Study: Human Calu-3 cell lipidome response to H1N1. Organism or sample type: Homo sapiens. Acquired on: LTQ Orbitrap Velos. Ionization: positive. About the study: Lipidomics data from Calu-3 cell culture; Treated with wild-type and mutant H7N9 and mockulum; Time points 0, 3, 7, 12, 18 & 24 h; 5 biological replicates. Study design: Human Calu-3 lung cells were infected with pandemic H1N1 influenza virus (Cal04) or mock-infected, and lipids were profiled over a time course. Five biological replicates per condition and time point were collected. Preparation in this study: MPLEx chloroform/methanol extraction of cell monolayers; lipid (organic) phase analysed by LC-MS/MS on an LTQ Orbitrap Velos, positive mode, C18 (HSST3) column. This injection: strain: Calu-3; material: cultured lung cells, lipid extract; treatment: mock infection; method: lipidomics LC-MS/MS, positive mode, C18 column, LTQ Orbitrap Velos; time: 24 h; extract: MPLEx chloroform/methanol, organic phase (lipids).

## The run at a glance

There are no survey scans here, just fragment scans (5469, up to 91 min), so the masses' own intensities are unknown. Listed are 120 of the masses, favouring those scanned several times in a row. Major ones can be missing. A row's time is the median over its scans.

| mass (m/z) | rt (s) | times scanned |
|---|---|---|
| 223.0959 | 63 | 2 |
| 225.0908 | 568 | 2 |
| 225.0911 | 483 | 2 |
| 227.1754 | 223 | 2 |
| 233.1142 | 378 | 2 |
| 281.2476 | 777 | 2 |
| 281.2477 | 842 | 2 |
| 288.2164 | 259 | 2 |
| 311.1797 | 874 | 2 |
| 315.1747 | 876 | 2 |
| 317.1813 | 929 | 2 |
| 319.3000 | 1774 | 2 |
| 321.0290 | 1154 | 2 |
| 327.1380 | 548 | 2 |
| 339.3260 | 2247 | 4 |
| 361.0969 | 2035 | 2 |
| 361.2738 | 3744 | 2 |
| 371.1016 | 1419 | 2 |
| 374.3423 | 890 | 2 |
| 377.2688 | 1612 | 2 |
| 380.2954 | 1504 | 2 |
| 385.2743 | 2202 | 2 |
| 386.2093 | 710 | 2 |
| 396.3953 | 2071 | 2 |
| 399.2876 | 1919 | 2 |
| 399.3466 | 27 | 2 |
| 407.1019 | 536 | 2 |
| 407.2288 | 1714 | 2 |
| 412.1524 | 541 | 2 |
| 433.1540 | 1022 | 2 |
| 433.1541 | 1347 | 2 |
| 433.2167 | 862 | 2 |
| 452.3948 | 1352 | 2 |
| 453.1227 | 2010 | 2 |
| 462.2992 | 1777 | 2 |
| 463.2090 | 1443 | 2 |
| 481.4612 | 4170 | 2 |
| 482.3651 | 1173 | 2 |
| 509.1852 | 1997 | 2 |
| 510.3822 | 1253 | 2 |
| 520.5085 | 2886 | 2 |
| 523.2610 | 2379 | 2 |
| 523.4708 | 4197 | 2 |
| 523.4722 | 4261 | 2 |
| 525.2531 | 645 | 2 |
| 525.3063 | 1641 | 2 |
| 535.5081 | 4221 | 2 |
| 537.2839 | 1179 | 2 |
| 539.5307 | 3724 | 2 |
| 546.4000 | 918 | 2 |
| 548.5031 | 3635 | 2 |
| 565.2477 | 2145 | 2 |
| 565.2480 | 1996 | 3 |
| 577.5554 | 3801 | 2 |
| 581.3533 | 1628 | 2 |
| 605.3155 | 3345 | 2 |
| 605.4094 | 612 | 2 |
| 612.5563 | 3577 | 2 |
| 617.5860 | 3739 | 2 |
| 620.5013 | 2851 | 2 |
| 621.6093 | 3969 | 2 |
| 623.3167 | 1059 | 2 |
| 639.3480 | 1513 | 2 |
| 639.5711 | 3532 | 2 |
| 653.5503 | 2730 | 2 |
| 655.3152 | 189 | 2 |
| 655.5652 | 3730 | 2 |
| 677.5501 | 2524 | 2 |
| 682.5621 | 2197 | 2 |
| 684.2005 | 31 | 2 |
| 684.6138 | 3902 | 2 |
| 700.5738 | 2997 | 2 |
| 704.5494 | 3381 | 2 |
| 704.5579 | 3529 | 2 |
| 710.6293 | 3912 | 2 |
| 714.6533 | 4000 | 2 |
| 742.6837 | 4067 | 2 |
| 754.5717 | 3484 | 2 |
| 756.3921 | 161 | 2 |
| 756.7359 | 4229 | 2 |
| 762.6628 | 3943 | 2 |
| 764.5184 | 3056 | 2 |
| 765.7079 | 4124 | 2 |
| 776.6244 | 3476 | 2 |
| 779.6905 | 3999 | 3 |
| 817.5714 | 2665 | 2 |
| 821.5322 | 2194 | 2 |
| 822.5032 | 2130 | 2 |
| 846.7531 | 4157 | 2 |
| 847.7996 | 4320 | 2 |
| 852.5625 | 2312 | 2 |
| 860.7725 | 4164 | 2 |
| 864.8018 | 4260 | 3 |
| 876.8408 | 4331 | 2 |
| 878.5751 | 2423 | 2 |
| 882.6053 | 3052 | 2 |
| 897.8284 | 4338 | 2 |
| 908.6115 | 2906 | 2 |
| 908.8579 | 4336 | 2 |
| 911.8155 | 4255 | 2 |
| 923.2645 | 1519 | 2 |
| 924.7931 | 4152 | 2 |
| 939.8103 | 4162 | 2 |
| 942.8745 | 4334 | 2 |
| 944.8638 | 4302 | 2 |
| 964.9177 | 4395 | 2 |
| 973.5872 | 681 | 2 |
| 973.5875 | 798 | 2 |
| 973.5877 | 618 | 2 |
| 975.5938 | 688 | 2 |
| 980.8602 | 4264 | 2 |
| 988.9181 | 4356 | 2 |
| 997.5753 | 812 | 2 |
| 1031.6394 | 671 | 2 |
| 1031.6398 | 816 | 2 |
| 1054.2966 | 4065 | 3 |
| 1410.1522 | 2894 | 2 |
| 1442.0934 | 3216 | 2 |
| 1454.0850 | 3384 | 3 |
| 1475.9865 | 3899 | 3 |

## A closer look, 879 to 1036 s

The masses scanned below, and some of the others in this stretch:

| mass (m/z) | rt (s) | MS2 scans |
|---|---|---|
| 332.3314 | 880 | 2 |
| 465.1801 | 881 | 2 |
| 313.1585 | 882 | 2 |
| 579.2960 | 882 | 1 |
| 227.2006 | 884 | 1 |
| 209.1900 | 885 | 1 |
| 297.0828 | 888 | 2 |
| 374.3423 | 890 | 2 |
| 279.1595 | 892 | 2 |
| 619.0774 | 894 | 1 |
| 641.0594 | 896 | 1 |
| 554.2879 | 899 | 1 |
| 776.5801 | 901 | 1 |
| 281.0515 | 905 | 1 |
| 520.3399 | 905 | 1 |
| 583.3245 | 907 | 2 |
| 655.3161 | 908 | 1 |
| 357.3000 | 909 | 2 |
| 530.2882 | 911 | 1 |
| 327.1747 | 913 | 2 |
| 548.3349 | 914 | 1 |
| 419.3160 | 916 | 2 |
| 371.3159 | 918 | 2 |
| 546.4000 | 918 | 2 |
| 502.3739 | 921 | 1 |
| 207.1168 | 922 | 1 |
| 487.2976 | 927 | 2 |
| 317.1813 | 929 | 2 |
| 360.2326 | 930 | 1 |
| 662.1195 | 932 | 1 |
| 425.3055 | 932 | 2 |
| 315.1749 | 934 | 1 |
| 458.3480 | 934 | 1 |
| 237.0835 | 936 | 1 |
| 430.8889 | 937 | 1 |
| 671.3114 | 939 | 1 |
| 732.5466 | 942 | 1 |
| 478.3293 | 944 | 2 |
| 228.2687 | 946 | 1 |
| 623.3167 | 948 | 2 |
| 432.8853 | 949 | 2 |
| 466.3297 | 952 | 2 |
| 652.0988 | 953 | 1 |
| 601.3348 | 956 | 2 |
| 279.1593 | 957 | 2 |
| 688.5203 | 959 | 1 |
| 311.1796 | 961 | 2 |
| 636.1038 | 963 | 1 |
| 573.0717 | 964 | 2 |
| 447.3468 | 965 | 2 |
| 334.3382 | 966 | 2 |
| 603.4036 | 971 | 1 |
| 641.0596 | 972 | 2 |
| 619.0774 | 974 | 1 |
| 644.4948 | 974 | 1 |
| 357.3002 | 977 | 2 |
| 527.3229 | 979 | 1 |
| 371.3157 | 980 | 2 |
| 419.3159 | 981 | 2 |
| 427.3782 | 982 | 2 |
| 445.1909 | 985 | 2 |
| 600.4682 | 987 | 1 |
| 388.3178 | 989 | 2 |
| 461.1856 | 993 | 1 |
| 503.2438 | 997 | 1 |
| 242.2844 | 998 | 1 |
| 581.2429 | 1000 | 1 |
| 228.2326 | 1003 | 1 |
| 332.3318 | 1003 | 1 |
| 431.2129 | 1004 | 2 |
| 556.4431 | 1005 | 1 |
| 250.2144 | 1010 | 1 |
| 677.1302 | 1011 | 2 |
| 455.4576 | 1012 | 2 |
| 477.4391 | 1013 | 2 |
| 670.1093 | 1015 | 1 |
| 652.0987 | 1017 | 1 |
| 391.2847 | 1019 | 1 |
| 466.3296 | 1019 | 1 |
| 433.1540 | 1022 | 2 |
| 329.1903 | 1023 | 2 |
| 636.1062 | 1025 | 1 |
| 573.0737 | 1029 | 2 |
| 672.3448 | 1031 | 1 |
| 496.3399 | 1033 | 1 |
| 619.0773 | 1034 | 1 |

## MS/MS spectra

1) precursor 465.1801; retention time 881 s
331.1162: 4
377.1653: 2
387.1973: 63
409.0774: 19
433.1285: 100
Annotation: Tentative formulas, best first: C21H29N4O6S+, score 0.17.

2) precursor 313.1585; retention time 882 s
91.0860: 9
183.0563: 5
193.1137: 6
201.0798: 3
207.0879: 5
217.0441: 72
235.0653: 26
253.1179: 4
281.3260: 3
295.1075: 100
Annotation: Composition C23H21O+; not identified further. A better scan would help confirm this. Much of the strong signal is not assigned to this ion.

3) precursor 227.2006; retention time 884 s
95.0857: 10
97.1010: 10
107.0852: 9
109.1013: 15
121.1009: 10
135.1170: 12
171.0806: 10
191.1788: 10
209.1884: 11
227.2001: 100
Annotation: C14H27O2+; most likely C14H26O2 as [M+H]+. No structure assigned. A better scan would help confirm this.
Structure candidates for C14H26O2 [M+H]+, most likely first:
24% delta-Tetradecalactone, CCCCCCCCCC1CCCC(=O)O1
3% gamma-Tetradecalactone, CCCCCCCCCCC1CCC(=O)O1
73% not listed
Peak formulas, by exact mass:
m/z 227.2001 precursor
m/z 191.1788 C14H23+ loss of 2 H2O
m/z 121.1009 C9H13+
m/z 109.1013 C8H13+ loss of C6H14O2
m/z 107.0852 C8H11+
m/z 97.1010 C7H13+ loss of C7H14O2
m/z 95.0857 C7H11+ loss of C7H16O2

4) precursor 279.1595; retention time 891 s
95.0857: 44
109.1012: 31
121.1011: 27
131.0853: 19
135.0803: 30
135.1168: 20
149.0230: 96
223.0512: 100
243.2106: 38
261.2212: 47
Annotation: Ion formula probably C16H23O4+.
Peak formulas, by exact mass:
m/z 149.0230 C8H5O3+ loss of C8H18O
m/z 135.1168 C10H15+ loss of C6H8O4
m/z 135.0803 C9H11O+ loss of C7H12O3
m/z 131.0853 C10H11+ loss of C6H12O4
m/z 121.1011 C9H13+ loss of C7H10O4
m/z 109.1012 C8H13+ loss of C8H10O4
m/z 95.0857 C7H11+ loss of C9H12O4

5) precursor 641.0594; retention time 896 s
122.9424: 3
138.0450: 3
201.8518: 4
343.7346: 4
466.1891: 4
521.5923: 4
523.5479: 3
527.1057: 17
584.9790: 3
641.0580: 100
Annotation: Likely inorganic or metal-containing ion.

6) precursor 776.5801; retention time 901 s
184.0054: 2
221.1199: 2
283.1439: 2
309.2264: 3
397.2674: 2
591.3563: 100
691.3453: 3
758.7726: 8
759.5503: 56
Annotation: Ion formula probably C42H83NO9P+. A better scan would help confirm this.

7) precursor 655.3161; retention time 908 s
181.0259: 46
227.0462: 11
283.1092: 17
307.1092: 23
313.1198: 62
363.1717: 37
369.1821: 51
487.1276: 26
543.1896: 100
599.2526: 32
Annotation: Precursor loses C4H8 to 599.2526. Tentative formulas, best first: C40H44N2NaO5+, score 0.19.

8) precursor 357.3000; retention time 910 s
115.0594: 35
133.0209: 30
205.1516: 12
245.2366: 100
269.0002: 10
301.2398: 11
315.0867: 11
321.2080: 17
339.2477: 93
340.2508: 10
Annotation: Composition C21H41O4+; not identified further. A better scan would help confirm this. Much of the strong signal is not assigned to this ion.

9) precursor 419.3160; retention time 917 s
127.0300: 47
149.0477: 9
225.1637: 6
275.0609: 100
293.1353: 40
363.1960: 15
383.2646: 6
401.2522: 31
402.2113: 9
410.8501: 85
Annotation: Ion formula probably C26H43O4+. A better scan would help confirm this. Much of the strong signal is not assigned to this ion.

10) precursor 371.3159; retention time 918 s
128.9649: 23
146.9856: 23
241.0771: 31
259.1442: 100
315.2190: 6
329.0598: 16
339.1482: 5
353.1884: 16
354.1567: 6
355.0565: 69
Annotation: Composition C22H43O4+; not identified further. A better scan would help confirm this. Much of the strong signal is not assigned to this ion.

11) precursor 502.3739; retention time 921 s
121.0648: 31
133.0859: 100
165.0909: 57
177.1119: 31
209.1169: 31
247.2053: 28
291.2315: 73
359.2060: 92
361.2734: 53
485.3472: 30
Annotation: [M+NH4]+ of C27H48O7; a weak lead is CCCCCCCCCc1ccc(OCCOCCOCCOCCOCCOCCO)cc1 or something close to it.
Structure candidates for C27H48O7 [M+NH4]+, most likely first:
21% CCCCCCCCCc1ccc(OCCOCCOCCOCCOCCOCCO)cc1
9% CCCCCCC(C)(C)c1ccc(OCCOCCOCCOCCOCCOCCO)cc1
70% not listed
Peak formulas, by exact mass:
m/z 485.3472 C27H49O7+ loss of NH3
m/z 359.2060 C18H31O7+ loss of C9H21N
m/z 247.2053 C17H27O+
m/z 209.1169 C12H17O3+
m/z 165.0909 C10H13O2+
m/z 121.0648 C8H9O+

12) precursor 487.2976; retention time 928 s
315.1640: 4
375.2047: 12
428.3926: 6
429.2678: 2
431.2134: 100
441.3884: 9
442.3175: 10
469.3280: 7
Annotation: Ion formula probably C29H44O4P+. A better scan would help confirm this. Much of the strong signal is not assigned to this ion.

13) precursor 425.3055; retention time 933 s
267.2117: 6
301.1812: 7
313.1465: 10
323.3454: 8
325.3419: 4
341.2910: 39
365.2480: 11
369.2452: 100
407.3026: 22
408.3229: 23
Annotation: Ion formula probably C28H41O3+. A better scan would help confirm this.

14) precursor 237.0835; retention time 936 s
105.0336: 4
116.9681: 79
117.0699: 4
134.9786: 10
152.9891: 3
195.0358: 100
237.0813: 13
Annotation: Likely inorganic or metal-containing ion.

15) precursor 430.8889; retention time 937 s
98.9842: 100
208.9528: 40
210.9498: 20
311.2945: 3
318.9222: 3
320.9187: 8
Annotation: Likely inorganic or metal-containing ion.

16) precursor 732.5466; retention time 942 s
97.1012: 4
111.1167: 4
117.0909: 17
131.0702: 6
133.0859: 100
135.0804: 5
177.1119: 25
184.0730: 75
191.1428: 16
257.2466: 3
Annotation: Small ions: 135.0804 C9H11O+, 133.0859 C6H13O3+, 131.0702 C6H11O3+, 117.0909 C6H13O2+. Possible markers: 133.0859 (polyethylene glycol unit).

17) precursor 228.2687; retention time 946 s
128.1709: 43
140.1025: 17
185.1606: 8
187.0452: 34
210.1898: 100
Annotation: Composition C15H34N+; not identified further. Much of the strong signal is not assigned to this ion.

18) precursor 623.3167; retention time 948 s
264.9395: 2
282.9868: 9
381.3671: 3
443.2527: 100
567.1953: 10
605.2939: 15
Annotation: A weak lead: LPI 18:0, C27H53O12P, [M+Na]+. A better scan would help confirm this.
Peak formulas, by exact mass:
m/z 443.2527 C21H41NaO6P+ loss of C6H12O6

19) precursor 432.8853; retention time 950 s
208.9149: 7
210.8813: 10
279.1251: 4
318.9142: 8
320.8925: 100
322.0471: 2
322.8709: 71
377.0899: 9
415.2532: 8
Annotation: Likely inorganic or metal-containing ion. A better scan would help confirm this.

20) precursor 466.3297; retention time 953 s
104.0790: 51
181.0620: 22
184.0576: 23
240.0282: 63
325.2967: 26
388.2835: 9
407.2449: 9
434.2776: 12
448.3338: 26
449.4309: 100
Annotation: Composition C23H49NO6P+; not identified further. A better scan would help confirm this.

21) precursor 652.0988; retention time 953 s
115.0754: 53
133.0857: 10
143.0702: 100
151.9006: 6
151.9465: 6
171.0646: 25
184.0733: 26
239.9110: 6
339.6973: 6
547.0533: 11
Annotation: Small ions: 143.0702 C7H11O3+, 115.0754 C6H11O2+.

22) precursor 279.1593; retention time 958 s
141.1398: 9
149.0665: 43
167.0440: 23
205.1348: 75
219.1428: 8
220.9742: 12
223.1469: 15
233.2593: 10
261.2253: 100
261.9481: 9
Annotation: Composition C16H23O4+; not identified further. A better scan would help confirm this. Much of the strong signal is not assigned to this ion.

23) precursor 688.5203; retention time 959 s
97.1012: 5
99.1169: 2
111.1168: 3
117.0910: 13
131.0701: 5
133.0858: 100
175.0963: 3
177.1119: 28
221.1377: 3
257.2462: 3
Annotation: [M+NH4]+ of C34H70O12; a weak lead is CCCCCCCCCCCCOCCOCCOCCOCCOCCOCCOCCOCCOCCOCCOCCO or something close to it. Likely class: Organooxygen compounds.
Peak formulas, by exact mass:
m/z 177.1119 C8H17O4+
m/z 133.0858 C6H13O3+
m/z 131.0701 C6H11O3+
m/z 117.0910 C6H13O2+
m/z 97.1012 C7H13+

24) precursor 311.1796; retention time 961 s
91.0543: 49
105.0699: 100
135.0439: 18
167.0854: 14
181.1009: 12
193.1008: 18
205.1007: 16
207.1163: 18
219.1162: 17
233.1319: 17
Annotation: Ion formula probably C24H23+.
Peak formulas, by exact mass:
m/z 233.1319 C18H17+ loss of C6H6
m/z 219.1162 C17H15+ loss of C7H8
m/z 207.1163 C16H15+ loss of C8H8
m/z 205.1007 C16H13+ loss of C8H10
m/z 193.1008 C15H13+ loss of C9H10
m/z 181.1009 C14H13+ loss of C10H10
m/z 167.0854 C13H11+ loss of C11H12
m/z 105.0699 C8H9+
m/z 91.0543 C7H7+

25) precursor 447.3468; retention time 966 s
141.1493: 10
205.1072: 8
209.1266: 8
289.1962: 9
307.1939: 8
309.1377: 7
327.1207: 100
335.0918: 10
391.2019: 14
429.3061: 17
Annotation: Ion formula probably C28H47O4+. A better scan would help confirm this. Much of the strong signal is not assigned to this ion.

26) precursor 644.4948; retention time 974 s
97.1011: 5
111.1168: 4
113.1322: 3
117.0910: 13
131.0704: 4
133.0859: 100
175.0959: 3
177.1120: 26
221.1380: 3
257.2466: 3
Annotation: [M+NH4]+ of C32H66O11; a weak lead is CCCCCCCCCCCCOCCOCCOCCOCCOCCOCCOCCOCCOCCOCCO or something close to it. Likely class: Organooxygen compounds.
Peak formulas, by exact mass:
m/z 177.1120 C8H17O4+
m/z 133.0859 C6H13O3+
m/z 131.0704 C6H11O3+
m/z 117.0910 C6H13O2+
m/z 97.1011 C7H13+

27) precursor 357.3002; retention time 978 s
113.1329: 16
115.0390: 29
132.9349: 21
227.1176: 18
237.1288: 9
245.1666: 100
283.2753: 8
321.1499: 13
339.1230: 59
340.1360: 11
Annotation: Ion formula probably C21H41O4+. Much of the strong signal is not assigned to this ion.

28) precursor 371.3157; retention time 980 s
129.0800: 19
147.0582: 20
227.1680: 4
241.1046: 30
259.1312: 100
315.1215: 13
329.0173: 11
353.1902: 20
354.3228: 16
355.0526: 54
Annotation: Composition C22H43O4+; not identified further. A better scan would help confirm this. Much of the strong signal is not assigned to this ion.

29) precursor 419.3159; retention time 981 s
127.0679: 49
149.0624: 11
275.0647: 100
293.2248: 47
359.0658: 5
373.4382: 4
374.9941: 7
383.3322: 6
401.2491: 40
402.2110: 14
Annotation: Composition C26H43O4+; not identified further. A better scan would help confirm this. Much of the strong signal is not assigned to this ion.

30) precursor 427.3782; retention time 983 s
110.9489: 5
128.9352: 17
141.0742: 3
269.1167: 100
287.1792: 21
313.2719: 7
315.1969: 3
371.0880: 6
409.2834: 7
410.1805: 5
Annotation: Composition C26H51O4+; not identified further. A better scan would help confirm this. Much of the strong signal is not assigned to this ion.

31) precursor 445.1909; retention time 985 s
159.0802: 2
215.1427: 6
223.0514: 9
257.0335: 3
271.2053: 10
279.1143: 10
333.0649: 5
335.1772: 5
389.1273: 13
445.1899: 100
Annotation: Precursor loses C4H8 to 389.1273. Tentative formulas, best first: C21H35O6P2+, score 0.18.

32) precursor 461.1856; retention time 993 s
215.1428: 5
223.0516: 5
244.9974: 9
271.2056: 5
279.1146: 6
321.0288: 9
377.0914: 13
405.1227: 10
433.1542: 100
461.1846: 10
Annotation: Ion formula probably C21H35O7P2+. This ion alone may not settle the call.
Peak formulas, by exact mass:
m/z 461.1846 precursor
m/z 433.1542 C19H31O7P2+ loss of C2H4
m/z 405.1227 C17H27O7P2+ loss of C4H8
m/z 377.0914 C15H23O7P2+ loss of C6H12
m/z 321.0288 C11H15O7P2+ loss of C10H20
m/z 279.1146 C15H20O3P+ loss of C6H15O4P
m/z 271.2056 C19H27O+ loss of C2H8O6P2
m/z 244.9974 C5H11O7P2+
m/z 223.0516 C11H12O3P+
m/z 215.1428 C15H19O+

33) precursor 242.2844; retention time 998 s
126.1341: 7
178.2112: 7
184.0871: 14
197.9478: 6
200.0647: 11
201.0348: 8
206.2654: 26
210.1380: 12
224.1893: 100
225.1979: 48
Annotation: Composition C16H36N+; not identified further. Much of the strong signal is not assigned to this ion.

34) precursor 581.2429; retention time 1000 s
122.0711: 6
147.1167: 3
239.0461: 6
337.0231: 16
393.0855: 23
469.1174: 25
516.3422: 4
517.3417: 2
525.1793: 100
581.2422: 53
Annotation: Precursor loses C4H8 to 525.1793. Small ions: 122.0711 C6H8N3+. Tentative formulas, best first: C38H33N2O4+, score 0.08.

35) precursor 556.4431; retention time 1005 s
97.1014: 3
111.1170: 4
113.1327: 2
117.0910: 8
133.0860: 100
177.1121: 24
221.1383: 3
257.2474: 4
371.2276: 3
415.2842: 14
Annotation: [M+NH4]+ of C28H58O9; a weak lead is Octaethylene glycol monododecyl ether, CCCCCCCCCCCCOCCOCCOCCOCCOCCOCCOCCOCCO or something close to it. Likely class: Organooxygen compounds.
Peak formulas, by exact mass:
m/z 177.1121 C8H17O4+
m/z 133.0860 C6H13O3+
m/z 117.0910 C6H13O2+

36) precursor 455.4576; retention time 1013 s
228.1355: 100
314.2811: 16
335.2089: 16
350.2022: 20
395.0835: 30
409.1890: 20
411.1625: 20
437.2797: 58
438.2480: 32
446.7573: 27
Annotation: Ion formula probably C28H59N2O2+. A better scan would help confirm this. Much of the strong signal is not assigned to this ion.

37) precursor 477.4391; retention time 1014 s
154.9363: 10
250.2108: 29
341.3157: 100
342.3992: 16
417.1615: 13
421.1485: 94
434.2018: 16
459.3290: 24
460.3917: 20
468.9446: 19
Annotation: Ion formula probably C28H58N2NaO2+. This ion alone may not settle the call.

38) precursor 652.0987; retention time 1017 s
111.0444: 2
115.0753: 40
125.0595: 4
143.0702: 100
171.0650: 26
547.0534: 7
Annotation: Small ions: 143.0702 C7H11O3+, 115.0753 C6H11O2+.

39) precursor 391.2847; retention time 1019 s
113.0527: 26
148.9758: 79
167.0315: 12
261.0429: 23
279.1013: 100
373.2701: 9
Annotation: Ion formula probably C24H39O4+. A better scan would help confirm this. Much of the strong signal is not assigned to this ion.

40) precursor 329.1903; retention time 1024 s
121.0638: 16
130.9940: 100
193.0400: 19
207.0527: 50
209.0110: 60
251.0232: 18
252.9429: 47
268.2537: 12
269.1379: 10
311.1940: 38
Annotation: Ion formula probably C24H25O+. A better scan would help confirm this. Much of the strong signal is not assigned to this ion.

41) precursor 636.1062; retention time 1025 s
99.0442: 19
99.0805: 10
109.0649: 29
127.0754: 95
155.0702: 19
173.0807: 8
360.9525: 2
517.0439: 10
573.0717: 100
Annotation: Small ions: 155.0702 C8H11O3+, 127.0754 C7H11O2+, 109.0649 C7H9O+, 99.0805 C6H11O+, 99.0442 C5H7O2+. Tentative formulas, best first: C23H26NO20+, score 0.11.

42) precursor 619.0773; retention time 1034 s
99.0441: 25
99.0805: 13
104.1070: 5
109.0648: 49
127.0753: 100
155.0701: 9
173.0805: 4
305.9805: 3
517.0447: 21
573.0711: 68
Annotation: Precursor loses CH2O2 to 573.0711. Small ions: 127.0753 C7H11O2+, 109.0648 C7H9O+, 99.0805 C6H11O+, 99.0441 C5H7O2+. Tentative formulas, best first: C23H28BrN2O13+, score 0.11.

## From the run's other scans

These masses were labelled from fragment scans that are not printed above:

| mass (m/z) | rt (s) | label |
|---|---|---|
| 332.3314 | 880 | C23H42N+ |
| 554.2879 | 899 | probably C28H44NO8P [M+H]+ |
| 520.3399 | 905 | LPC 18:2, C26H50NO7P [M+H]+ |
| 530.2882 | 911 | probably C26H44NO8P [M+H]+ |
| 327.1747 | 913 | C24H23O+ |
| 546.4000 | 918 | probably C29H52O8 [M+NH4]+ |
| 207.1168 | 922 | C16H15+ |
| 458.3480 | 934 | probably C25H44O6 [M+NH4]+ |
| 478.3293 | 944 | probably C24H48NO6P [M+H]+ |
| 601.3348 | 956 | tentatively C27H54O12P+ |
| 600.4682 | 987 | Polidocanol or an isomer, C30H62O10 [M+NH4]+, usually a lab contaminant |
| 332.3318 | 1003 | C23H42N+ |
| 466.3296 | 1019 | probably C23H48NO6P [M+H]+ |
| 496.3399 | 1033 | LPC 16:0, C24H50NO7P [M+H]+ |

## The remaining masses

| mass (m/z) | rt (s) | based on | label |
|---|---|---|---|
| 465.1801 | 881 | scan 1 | unknown |
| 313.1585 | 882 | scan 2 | probably C23H21O+ (the spectrum may be mixed) |
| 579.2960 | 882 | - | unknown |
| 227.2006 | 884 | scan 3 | probably C14H26O2 [M+H]+ |
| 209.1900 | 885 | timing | probably [M+H-H2O]+ of the molecule that gives 227.2006 (C14H26O2) |
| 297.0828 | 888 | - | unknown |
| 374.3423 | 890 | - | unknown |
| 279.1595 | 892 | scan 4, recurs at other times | tentatively C16H23O4+ (perhaps background, or a peak's tail) |
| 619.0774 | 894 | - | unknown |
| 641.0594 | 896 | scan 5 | probably an inorganic or metal-containing ion |
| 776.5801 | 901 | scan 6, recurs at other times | tentatively C42H83NO9P+ (perhaps background, or a peak's tail) |
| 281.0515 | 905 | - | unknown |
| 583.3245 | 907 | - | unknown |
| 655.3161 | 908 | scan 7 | unknown |
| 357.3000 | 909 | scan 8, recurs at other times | probably C21H41O4+ (the spectrum may be mixed) (perhaps background, or a peak's tail) |
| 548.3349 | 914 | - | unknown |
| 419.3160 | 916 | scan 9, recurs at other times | tentatively C26H43O4+ (the spectrum may be mixed) (perhaps background, or a peak's tail) |
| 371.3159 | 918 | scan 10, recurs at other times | probably C22H43O4+ (the spectrum may be mixed) (perhaps background, or a peak's tail) |
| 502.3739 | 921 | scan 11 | tentatively CCCCCCCCCc1ccc(OCCOCCOCCOCCOCCOCCO)cc1 or an isomer, C27H48O7 [M+NH4]+, usually a lab contaminant |
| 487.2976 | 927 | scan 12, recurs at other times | tentatively C29H44O4P+ (the spectrum may be mixed) (perhaps background, or a peak's tail) |
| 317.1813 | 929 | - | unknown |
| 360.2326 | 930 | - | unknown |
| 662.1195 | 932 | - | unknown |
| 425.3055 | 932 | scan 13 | tentatively C28H41O3+ |
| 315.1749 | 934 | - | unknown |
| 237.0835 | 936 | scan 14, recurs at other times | probably an inorganic or metal-containing ion (perhaps background, or a peak's tail) |
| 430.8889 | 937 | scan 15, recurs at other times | probably an inorganic or metal-containing ion (perhaps background, or a peak's tail) |
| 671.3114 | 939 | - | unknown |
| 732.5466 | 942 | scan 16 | unknown |
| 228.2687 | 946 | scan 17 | probably C15H34N+ (the spectrum may be mixed) |
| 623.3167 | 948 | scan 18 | tentatively LPI 18:0, C27H53O12P [M+Na]+ |
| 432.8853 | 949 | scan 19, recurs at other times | probably an inorganic or metal-containing ion (perhaps background, or a peak's tail) |
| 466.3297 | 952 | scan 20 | probably C23H49NO6P+ |
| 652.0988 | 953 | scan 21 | unknown |
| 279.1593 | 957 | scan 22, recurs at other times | probably C16H23O4+ (the spectrum may be mixed) (perhaps background, or a peak's tail) |
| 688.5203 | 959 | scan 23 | tentatively CCCCCCCCCCCCOCCOCCOCCOCCOCCOCCOCCOCCOCCOCCOCCO or an isomer, C34H70O12 [M+NH4]+, usually a lab contaminant |
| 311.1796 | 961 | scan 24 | tentatively C24H23+ |
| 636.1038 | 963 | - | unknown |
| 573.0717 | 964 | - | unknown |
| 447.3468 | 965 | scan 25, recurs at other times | tentatively C28H47O4+ (the spectrum may be mixed) (perhaps background, or a peak's tail) |
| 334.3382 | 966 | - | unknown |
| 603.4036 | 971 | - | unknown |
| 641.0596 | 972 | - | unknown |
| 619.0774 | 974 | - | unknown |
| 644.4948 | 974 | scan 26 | tentatively CCCCCCCCCCCCOCCOCCOCCOCCOCCOCCOCCOCCOCCOCCO or an isomer, C32H66O11 [M+NH4]+, usually a lab contaminant |
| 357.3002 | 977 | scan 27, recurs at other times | tentatively C21H41O4+ (the spectrum may be mixed) (perhaps background, or a peak's tail) |
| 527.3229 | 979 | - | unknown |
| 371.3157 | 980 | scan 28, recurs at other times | probably C22H43O4+ (the spectrum may be mixed) (perhaps background, or a peak's tail) |
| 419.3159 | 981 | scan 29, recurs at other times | probably C26H43O4+ (the spectrum may be mixed) (perhaps background, or a peak's tail) |
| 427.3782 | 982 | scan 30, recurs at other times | probably C26H51O4+ (the spectrum may be mixed) (perhaps background, or a peak's tail) |
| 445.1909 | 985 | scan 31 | unknown |
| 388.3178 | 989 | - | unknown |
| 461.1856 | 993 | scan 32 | tentatively C21H35O7P2+ |
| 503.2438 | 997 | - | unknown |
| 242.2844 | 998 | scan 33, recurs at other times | probably C16H36N+ (the spectrum may be mixed) (perhaps background, or a peak's tail) |
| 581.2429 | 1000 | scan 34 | unknown |
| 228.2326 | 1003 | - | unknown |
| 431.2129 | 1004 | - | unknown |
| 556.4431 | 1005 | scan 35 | tentatively Octaethylene glycol monododecyl ether or an isomer, C28H58O9 [M+NH4]+, usually a lab contaminant |
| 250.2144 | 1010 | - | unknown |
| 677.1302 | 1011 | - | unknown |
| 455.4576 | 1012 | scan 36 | tentatively C28H59N2O2+ (the spectrum may be mixed) |
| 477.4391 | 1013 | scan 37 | tentatively C28H58N2NaO2+ |
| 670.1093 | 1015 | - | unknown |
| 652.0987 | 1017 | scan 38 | unknown |
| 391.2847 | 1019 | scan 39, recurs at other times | tentatively C24H39O4+ (the spectrum may be mixed) (perhaps background, or a peak's tail) |
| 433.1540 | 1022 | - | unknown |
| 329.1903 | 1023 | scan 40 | tentatively C24H25O+ (the spectrum may be mixed) |
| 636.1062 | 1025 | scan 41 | unknown |
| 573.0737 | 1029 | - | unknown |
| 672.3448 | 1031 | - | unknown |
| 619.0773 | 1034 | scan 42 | unknown |

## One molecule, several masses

- At 884 s, 2 masses probably come from one molecule, C14H26O2: 227.2006 [M+H]+ and 209.1900 [M+H-H2O]+.